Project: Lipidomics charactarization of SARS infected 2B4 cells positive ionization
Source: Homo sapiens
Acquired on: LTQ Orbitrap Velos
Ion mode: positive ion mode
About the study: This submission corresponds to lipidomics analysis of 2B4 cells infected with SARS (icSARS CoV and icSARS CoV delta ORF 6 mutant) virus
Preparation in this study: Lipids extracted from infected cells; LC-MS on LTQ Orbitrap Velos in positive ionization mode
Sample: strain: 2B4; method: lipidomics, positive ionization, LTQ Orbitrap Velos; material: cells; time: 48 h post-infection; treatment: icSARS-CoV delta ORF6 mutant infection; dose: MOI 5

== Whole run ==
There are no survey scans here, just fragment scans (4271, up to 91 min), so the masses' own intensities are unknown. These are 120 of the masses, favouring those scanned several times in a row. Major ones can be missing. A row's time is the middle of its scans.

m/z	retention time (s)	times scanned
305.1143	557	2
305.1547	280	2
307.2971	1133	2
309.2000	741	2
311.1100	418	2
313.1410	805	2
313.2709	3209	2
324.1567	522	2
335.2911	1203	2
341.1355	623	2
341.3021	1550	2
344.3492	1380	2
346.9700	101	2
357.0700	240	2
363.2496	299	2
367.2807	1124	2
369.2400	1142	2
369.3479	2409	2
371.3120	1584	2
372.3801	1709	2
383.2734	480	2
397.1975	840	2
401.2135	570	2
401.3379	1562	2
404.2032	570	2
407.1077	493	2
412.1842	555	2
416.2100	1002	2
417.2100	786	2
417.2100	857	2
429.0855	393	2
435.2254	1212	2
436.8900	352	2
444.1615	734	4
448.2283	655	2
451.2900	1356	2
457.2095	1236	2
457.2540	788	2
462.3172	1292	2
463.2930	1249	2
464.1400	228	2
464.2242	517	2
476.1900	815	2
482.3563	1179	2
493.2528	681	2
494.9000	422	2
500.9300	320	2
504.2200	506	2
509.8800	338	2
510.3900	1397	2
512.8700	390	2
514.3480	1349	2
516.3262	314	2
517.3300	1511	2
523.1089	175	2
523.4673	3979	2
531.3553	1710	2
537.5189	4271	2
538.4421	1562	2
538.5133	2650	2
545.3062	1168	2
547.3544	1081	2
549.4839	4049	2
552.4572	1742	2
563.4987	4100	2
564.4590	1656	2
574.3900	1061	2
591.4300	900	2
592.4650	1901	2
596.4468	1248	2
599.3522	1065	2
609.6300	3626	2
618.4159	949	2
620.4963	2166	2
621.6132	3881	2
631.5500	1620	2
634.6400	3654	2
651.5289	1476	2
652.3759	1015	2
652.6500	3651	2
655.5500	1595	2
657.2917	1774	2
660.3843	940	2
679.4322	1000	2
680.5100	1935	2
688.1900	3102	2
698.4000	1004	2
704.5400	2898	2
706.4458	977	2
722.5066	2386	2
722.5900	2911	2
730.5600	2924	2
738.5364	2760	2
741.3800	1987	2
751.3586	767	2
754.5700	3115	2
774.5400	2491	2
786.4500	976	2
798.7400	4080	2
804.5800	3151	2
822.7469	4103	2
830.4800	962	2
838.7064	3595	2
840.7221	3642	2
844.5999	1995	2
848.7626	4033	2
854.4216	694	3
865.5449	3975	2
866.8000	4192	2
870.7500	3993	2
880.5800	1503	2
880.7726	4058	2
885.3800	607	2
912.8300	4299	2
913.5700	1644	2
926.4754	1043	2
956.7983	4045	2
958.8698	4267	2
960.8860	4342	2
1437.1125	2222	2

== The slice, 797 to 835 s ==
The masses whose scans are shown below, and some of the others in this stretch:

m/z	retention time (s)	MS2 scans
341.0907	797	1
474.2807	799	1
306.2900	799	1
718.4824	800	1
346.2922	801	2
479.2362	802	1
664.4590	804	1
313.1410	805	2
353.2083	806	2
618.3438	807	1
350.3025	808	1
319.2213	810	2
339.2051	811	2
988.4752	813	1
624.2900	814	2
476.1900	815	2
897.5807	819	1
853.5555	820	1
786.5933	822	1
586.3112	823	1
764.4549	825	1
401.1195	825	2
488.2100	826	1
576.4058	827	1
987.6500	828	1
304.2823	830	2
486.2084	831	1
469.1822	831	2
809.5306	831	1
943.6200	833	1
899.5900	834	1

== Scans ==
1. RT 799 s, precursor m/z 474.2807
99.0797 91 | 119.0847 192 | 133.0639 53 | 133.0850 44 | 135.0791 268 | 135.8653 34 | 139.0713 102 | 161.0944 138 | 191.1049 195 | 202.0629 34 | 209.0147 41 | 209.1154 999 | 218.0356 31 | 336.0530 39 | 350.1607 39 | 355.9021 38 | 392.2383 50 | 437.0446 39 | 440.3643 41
Ion C27H40NO6+, likely [M+NH4]+ of C27H36O6; structure open. Likely class: Benzene and substituted derivatives.
Assigned peaks: m/z 209.1154 C12H17O3+; m/z 191.1049 C12H15O2+; m/z 161.0944 C11H13O+; m/z 135.0791 C9H11O+; m/z 133.0639 C9H9O+; m/z 119.0847 C9H11+; m/z 99.0797 C6H11O+

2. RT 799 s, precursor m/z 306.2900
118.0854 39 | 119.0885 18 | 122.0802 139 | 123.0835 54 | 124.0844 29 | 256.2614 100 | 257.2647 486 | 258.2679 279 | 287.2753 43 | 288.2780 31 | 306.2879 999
Unassigned.

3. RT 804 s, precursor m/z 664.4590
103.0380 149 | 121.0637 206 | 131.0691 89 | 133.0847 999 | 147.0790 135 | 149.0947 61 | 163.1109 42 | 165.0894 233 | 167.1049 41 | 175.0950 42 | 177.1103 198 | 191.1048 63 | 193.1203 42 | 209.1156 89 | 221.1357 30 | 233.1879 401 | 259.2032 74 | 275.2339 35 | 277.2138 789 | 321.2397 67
Ion C34H66NO11+, likely [M+NH4]+ of C34H62O11; structure open. Likely class: Benzene and substituted derivatives.
Assigned peaks: m/z 321.2397 C20H33O3+; m/z 277.2138 C18H29O2+; m/z 259.2032 C18H27O+; m/z 233.1879 C16H25O+; m/z 209.1156 C12H17O3+; m/z 193.1203 C12H17O2+; m/z 191.1048 C12H15O2+; m/z 177.1103 C8H17O4+; m/z 175.0950 C8H15O4+; m/z 167.1049 C10H15O2+; m/z 165.0894 C10H13O2+; m/z 163.1109 C11H15O+; m/z 149.0947 C10H13O+; m/z 147.0790 C10H11O+; m/z 133.0847 C6H13O3+; m/z 131.0691 C6H11O3+; m/z 121.0637 C8H9O+; m/z 103.0380 C4H7O3+
Structure candidates for C34H62O11 [M+NH4]+, most likely first: 47% Oxtoxynol-10, CC(C)(C)CC(C)(C)c1ccc(OCCOCCOCCOCCOCCOCCOCCOCCOCCOCCO)cc1; 9% CCCCCCCCc1ccc(OCCOCCOCCOCCOCCOCCOCCOCCOCCOCCO)cc1; 3% CCCCCC(C)(C)c1ccc(OCCOCCOCCOCCOCCOCCOCCOCCOCCOCCO)cc1; 41% none of these

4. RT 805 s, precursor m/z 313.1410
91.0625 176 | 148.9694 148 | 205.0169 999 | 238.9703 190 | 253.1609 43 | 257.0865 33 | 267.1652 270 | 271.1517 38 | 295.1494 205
Composition C19H21O4+; not identified further. A better scan would help confirm this. Some main peaks are unassigned, so the spectrum may be mixed.

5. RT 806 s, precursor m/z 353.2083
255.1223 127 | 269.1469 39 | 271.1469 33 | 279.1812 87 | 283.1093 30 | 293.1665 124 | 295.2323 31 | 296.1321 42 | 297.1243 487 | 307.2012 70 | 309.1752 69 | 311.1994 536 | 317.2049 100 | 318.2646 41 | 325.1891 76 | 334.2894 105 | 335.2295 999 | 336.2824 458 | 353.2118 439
Ion formula probably C23H29O3+. A better scan would help confirm this. Some main peaks are unassigned, so the spectrum may be mixed.

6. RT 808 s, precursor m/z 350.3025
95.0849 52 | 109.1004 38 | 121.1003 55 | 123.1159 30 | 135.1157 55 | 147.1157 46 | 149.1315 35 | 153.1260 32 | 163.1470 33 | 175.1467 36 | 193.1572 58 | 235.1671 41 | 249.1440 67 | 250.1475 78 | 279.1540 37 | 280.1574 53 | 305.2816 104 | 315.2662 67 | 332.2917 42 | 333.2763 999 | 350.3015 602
C22H40NO2+ fits the precursor's mass; [M+H]+ of C22H39NO2. Structure not assigned.
Assigned peaks: m/z 350.3015 C22H40NO2+ precursor; m/z 333.2763 C22H37O2+ loss of NH3; m/z 332.2917 C22H38NO+ loss of H2O; m/z 315.2662 C22H35O+ loss of H2O + NH3; m/z 305.2816 C21H37O+ loss of CH3NO; m/z 235.1671 C15H23O2+; m/z 193.1572 C13H21O+; m/z 147.1157 C11H15+; m/z 135.1157 C10H15+; m/z 121.1003 C9H13+; m/z 95.0849 C7H11+

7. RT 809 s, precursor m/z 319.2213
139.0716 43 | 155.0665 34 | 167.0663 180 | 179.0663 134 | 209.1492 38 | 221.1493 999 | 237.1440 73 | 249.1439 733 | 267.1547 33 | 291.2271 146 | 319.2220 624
Mass differences fit CO to 291.2271. Ranked ion formulas (unconfirmed): C18H32NaO3+, score 0.24.

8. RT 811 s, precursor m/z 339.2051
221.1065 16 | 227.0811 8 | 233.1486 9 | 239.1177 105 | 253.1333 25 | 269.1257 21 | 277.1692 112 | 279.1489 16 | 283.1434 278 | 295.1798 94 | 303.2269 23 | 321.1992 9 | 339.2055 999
Mass differences fit C4H8 to 283.1434. Ranked ion formulas (unconfirmed): C19H32O3P+, score 0.15.

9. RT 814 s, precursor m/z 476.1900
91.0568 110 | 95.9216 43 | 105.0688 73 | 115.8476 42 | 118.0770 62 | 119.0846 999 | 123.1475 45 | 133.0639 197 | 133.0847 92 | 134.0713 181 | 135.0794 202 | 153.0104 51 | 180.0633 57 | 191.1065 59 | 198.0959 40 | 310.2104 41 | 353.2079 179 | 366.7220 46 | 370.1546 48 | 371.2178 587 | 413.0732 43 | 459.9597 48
Low-mass fragments fit 135.0794 C9H11O+, 133.0847 C6H13O3+, 119.0846 C9H11+, 105.0688 C8H9+. Ranked ion formulas (unconfirmed): C23H31N3O6P+, score 0.23.

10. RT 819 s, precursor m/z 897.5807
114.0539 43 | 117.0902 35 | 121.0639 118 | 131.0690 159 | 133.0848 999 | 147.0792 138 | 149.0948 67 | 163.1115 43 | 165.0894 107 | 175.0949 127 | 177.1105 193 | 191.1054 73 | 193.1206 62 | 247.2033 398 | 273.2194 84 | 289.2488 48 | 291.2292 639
Low-mass fragments fit 149.0948 C10H13O+, 133.0848 C6H13O3+, 131.0690 C6H11O3+, 121.0639 C8H9O+. Possible markers: 133.0848 (polyethylene glycol unit).

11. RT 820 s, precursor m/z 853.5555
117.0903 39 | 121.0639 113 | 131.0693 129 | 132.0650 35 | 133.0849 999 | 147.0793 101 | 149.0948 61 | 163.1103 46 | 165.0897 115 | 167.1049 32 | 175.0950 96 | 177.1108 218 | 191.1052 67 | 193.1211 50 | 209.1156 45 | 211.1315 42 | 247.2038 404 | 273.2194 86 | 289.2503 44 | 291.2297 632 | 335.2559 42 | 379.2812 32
Low-mass fragments fit 149.0948 C10H13O+, 133.0849 C6H13O3+, 131.0693 C6H11O3+, 121.0639 C8H9O+. Possible markers: 133.0849 (polyethylene glycol unit).

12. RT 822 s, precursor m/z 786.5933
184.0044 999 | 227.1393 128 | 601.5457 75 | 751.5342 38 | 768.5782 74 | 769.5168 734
Ion formula probably C44H85NO8P+. A better scan would help confirm this.

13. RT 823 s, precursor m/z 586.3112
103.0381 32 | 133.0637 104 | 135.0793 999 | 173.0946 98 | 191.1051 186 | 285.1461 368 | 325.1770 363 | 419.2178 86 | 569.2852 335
[M+NH4]+ of C36H40O6; a weak lead is CC(C)(c1ccc(O)cc1)c1ccc(OCC(O)COc2ccc(C(C)(C)c3ccc(OCC4CO4)cc3)cc2)cc1 or something close to it. Likely class: Benzene and substituted derivatives.
Assigned peaks: m/z 569.2852 C36H41O6+ loss of NH3; m/z 419.2178 C27H31O4+; m/z 325.1770 C21H25O3+; m/z 285.1461 C18H21O3+; m/z 191.1051 C12H15O2+; m/z 173.0946 C12H13O+; m/z 135.0793 C9H11O+; m/z 133.0637 C9H9O+
Structure candidates for C36H40O6 [M+NH4]+, most likely first: 22% CC(C)(c1ccc(O)cc1)c1ccc(OCC(O)COc2ccc(C(C)(C)c3ccc(OCC4CO4)cc3)cc2)cc1; 22% CC1(C)c2ccc(cc2)OCC(O)COc2ccc(cc2)C(C)(C)c2ccc(cc2)OCC(O)COc2ccc1cc2; 56% none of these

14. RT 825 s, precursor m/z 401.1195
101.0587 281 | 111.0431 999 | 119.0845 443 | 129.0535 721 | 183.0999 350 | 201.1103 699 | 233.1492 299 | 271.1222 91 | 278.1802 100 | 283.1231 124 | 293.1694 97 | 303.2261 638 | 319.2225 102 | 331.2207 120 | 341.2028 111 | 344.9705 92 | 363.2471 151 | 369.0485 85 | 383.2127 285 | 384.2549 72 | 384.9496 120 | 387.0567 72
Ion formula probably C21H21O8+.
Assigned peaks: m/z 183.0999 C10H15O3+; m/z 129.0535 C6H9O3+; m/z 119.0845 C9H11+; m/z 111.0431 C6H7O2+; m/z 101.0587 C5H9O2+

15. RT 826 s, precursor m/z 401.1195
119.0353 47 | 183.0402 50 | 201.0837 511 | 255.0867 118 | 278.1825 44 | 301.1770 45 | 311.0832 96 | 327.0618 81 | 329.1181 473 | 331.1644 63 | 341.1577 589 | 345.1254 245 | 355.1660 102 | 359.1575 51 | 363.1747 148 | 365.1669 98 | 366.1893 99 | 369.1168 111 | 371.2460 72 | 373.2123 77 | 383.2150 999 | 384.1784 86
Ion formula probably C21H21O8+. A better scan would help confirm this. Some main peaks are unassigned, so the spectrum may be mixed.

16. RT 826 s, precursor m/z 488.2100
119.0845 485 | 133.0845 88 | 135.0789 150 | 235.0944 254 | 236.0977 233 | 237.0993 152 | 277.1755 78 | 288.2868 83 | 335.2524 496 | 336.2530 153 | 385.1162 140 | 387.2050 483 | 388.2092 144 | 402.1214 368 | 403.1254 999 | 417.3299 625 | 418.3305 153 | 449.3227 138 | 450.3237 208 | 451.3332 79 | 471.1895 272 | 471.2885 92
Low-mass fragments fit 135.0789 C9H11O+, 133.0845 C6H13O3+, 119.0845 C9H11+.

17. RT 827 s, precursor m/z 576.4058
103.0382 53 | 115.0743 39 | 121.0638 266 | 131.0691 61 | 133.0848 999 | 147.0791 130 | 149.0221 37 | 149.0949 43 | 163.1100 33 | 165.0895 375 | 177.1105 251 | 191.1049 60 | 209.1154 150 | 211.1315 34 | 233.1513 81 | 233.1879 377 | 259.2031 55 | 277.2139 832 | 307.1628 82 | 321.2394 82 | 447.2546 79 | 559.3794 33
Tentatively Anapoe-X-114, CC(C)(C)CC(C)(C)c1ccc(OCCOCCOCCOCCOCCOCCOCCOCCO)cc1 (C30H54O9, [M+NH4]+). Likely class: Benzene and substituted derivatives.
Assigned peaks: m/z 447.2546 C22H39O9+; m/z 277.2139 C18H29O2+; m/z 259.2031 C18H27O+; m/z 233.1879 C16H25O+; m/z 233.1513 C15H21O2+; m/z 209.1154 C12H17O3+; m/z 191.1049 C12H15O2+; m/z 177.1105 C8H17O4+; m/z 165.0895 C10H13O2+; m/z 149.0949 C10H13O+; m/z 147.0791 C10H11O+; m/z 133.0848 C6H13O3+; m/z 131.0691 C6H11O3+; m/z 121.0638 C8H9O+; m/z 103.0382 C4H7O3+
Structure candidates for C30H54O9 [M+NH4]+, most likely first: 61% Anapoe-X-114, CC(C)(C)CC(C)(C)c1ccc(OCCOCCOCCOCCOCCOCCOCCOCCO)cc1; 39% none of these

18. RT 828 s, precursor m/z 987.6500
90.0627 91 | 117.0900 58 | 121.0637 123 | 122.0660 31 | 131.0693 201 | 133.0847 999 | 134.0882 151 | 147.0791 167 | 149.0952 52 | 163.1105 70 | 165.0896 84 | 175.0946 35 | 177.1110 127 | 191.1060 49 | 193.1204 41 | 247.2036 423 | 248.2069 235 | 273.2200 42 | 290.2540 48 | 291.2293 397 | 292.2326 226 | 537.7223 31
Low-mass fragments fit 163.1105 C11H15O+, 149.0952 C10H13O+, 133.0847 C6H13O3+, 131.0693 C6H11O3+, 121.0637 C8H9O+, 117.0900 C6H13O2+. Possible markers: 133.0847 (polyethylene glycol unit).

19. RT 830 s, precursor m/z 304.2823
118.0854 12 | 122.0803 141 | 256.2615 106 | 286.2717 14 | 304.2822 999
[M+H]+ of C17H37NO3; a weak lead is N,N-bis(2-hydroxyethyl)tridecan-1-amine oxide, CCCCCCCCCCCCC[N+]([O-])(CCO)CCO or something close to it. Likely class: Organonitrogen compounds.
Assigned peaks: m/z 304.2822 C17H38NO3+ precursor; m/z 286.2717 C17H36NO2+ loss of H2O; m/z 256.2615 C16H34NO+ loss of CH4O2; m/z 122.0803 C4H12NO3+; m/z 118.0854 C5H12NO2+
Structure candidates for C17H37NO3 [M+H]+, most likely first: 39% N,N-bis(2-hydroxyethyl)tridecan-1-amine oxide, CCCCCCCCCCCCC[N+]([O-])(CCO)CCO; 61% none of these

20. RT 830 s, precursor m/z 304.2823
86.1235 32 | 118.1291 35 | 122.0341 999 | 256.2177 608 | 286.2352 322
Ion formula probably C17H38NO3+. A better scan would help confirm this.

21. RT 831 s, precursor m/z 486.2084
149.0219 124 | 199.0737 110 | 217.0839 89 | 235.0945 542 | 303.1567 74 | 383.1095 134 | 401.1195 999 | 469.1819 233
Ion formula probably C26H32NO8+.
Assigned peaks: m/z 469.1819 C26H29O8+ loss of NH3; m/z 401.1195 C21H21O8+ loss of C5H11N; m/z 383.1095 C21H19O7+; m/z 303.1567 C18H23O4+; m/z 235.0945 C13H15O4+; m/z 217.0839 C13H13O3+; m/z 199.0737 C13H11O2+; m/z 149.0219 C8H5O3+

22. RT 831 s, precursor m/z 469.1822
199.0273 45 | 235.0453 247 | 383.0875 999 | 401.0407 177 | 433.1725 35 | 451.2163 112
Ion formula probably C26H29O8+. A better scan would help confirm this. Some main peaks are unassigned, so the spectrum may be mixed.

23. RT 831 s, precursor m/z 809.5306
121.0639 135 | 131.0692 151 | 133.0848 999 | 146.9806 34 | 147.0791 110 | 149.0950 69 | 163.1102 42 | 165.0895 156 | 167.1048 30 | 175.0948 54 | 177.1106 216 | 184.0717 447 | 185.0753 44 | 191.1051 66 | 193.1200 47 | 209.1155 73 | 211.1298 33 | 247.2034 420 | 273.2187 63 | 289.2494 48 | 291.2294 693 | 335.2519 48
Low-mass fragments fit 149.0950 C10H13O+, 133.0848 C6H13O3+, 131.0692 C6H11O3+, 121.0639 C8H9O+. Possible markers: 133.0848 (polyethylene glycol unit).

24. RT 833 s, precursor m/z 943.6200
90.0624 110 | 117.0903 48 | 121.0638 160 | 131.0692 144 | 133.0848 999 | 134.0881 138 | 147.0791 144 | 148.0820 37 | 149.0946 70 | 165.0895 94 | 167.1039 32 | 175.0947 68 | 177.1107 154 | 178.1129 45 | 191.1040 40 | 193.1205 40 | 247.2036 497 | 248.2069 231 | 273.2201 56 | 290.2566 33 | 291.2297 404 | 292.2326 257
Low-mass fragments fit 149.0946 C10H13O+, 133.0848 C6H13O3+, 131.0692 C6H11O3+, 121.0638 C8H9O+. Possible markers: 133.0848 (polyethylene glycol unit).

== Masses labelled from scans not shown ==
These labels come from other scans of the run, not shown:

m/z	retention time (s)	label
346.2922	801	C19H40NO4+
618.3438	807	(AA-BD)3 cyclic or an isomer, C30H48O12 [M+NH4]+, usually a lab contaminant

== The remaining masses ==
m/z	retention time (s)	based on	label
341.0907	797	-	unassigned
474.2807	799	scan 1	probably C27H36O6 [M+NH4]+
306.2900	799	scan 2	unassigned
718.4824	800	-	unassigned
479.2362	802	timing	probably [M+Na]+ of the molecule that gives 474.2807 (C27H36O6)
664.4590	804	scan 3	probably C34H62O11 [M+NH4]+
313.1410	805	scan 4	probably C19H21O4+ (the spectrum may be mixed)
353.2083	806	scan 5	tentatively C23H29O3+ (the spectrum may be mixed)
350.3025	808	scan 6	probably C22H39NO2 [M+H]+
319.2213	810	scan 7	unassigned
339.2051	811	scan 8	unassigned
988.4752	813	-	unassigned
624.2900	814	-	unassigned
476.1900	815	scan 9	unassigned
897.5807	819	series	probably an ethoxylated polymer, in a series 44.026 Da apart in neutral mass
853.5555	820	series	probably an ethoxylated polymer, in a series 44.026 Da apart in neutral mass
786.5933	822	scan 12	tentatively C44H85NO8P+
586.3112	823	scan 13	tentatively CC(C)(c1ccc(O)cc1)c1ccc(OCC(O)COc2ccc(C(C)(C)c3ccc(OCC4CO4)cc3)cc2)cc1 or an isomer, C36H40O6 [M+NH4]+, usually a lab contaminant
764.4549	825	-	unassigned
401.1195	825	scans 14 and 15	tentatively C21H21O8+
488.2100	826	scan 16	unassigned
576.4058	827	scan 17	tentatively Anapoe-X-114, C30H54O9 [M+NH4]+, usually a lab contaminant
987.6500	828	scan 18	unassigned
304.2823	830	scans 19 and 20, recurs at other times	tentatively N,N-bis(2-hydroxyethyl)tridecan-1-amine oxide or an isomer, C17H37NO3 [M+H]+, usually a lab contaminant (perhaps background, or a peak's tail)
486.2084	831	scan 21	tentatively C26H32NO8+
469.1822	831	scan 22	tentatively C26H29O8+ (the spectrum may be mixed)
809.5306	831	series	probably an ethoxylated polymer, in a series 44.026 Da apart in neutral mass
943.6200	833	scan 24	unassigned
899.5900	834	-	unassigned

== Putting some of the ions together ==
- At 799 s, 2 masses probably come from one molecule, C27H36O6: 474.2807 [M+NH4]+ and 479.2362 [M+Na]+.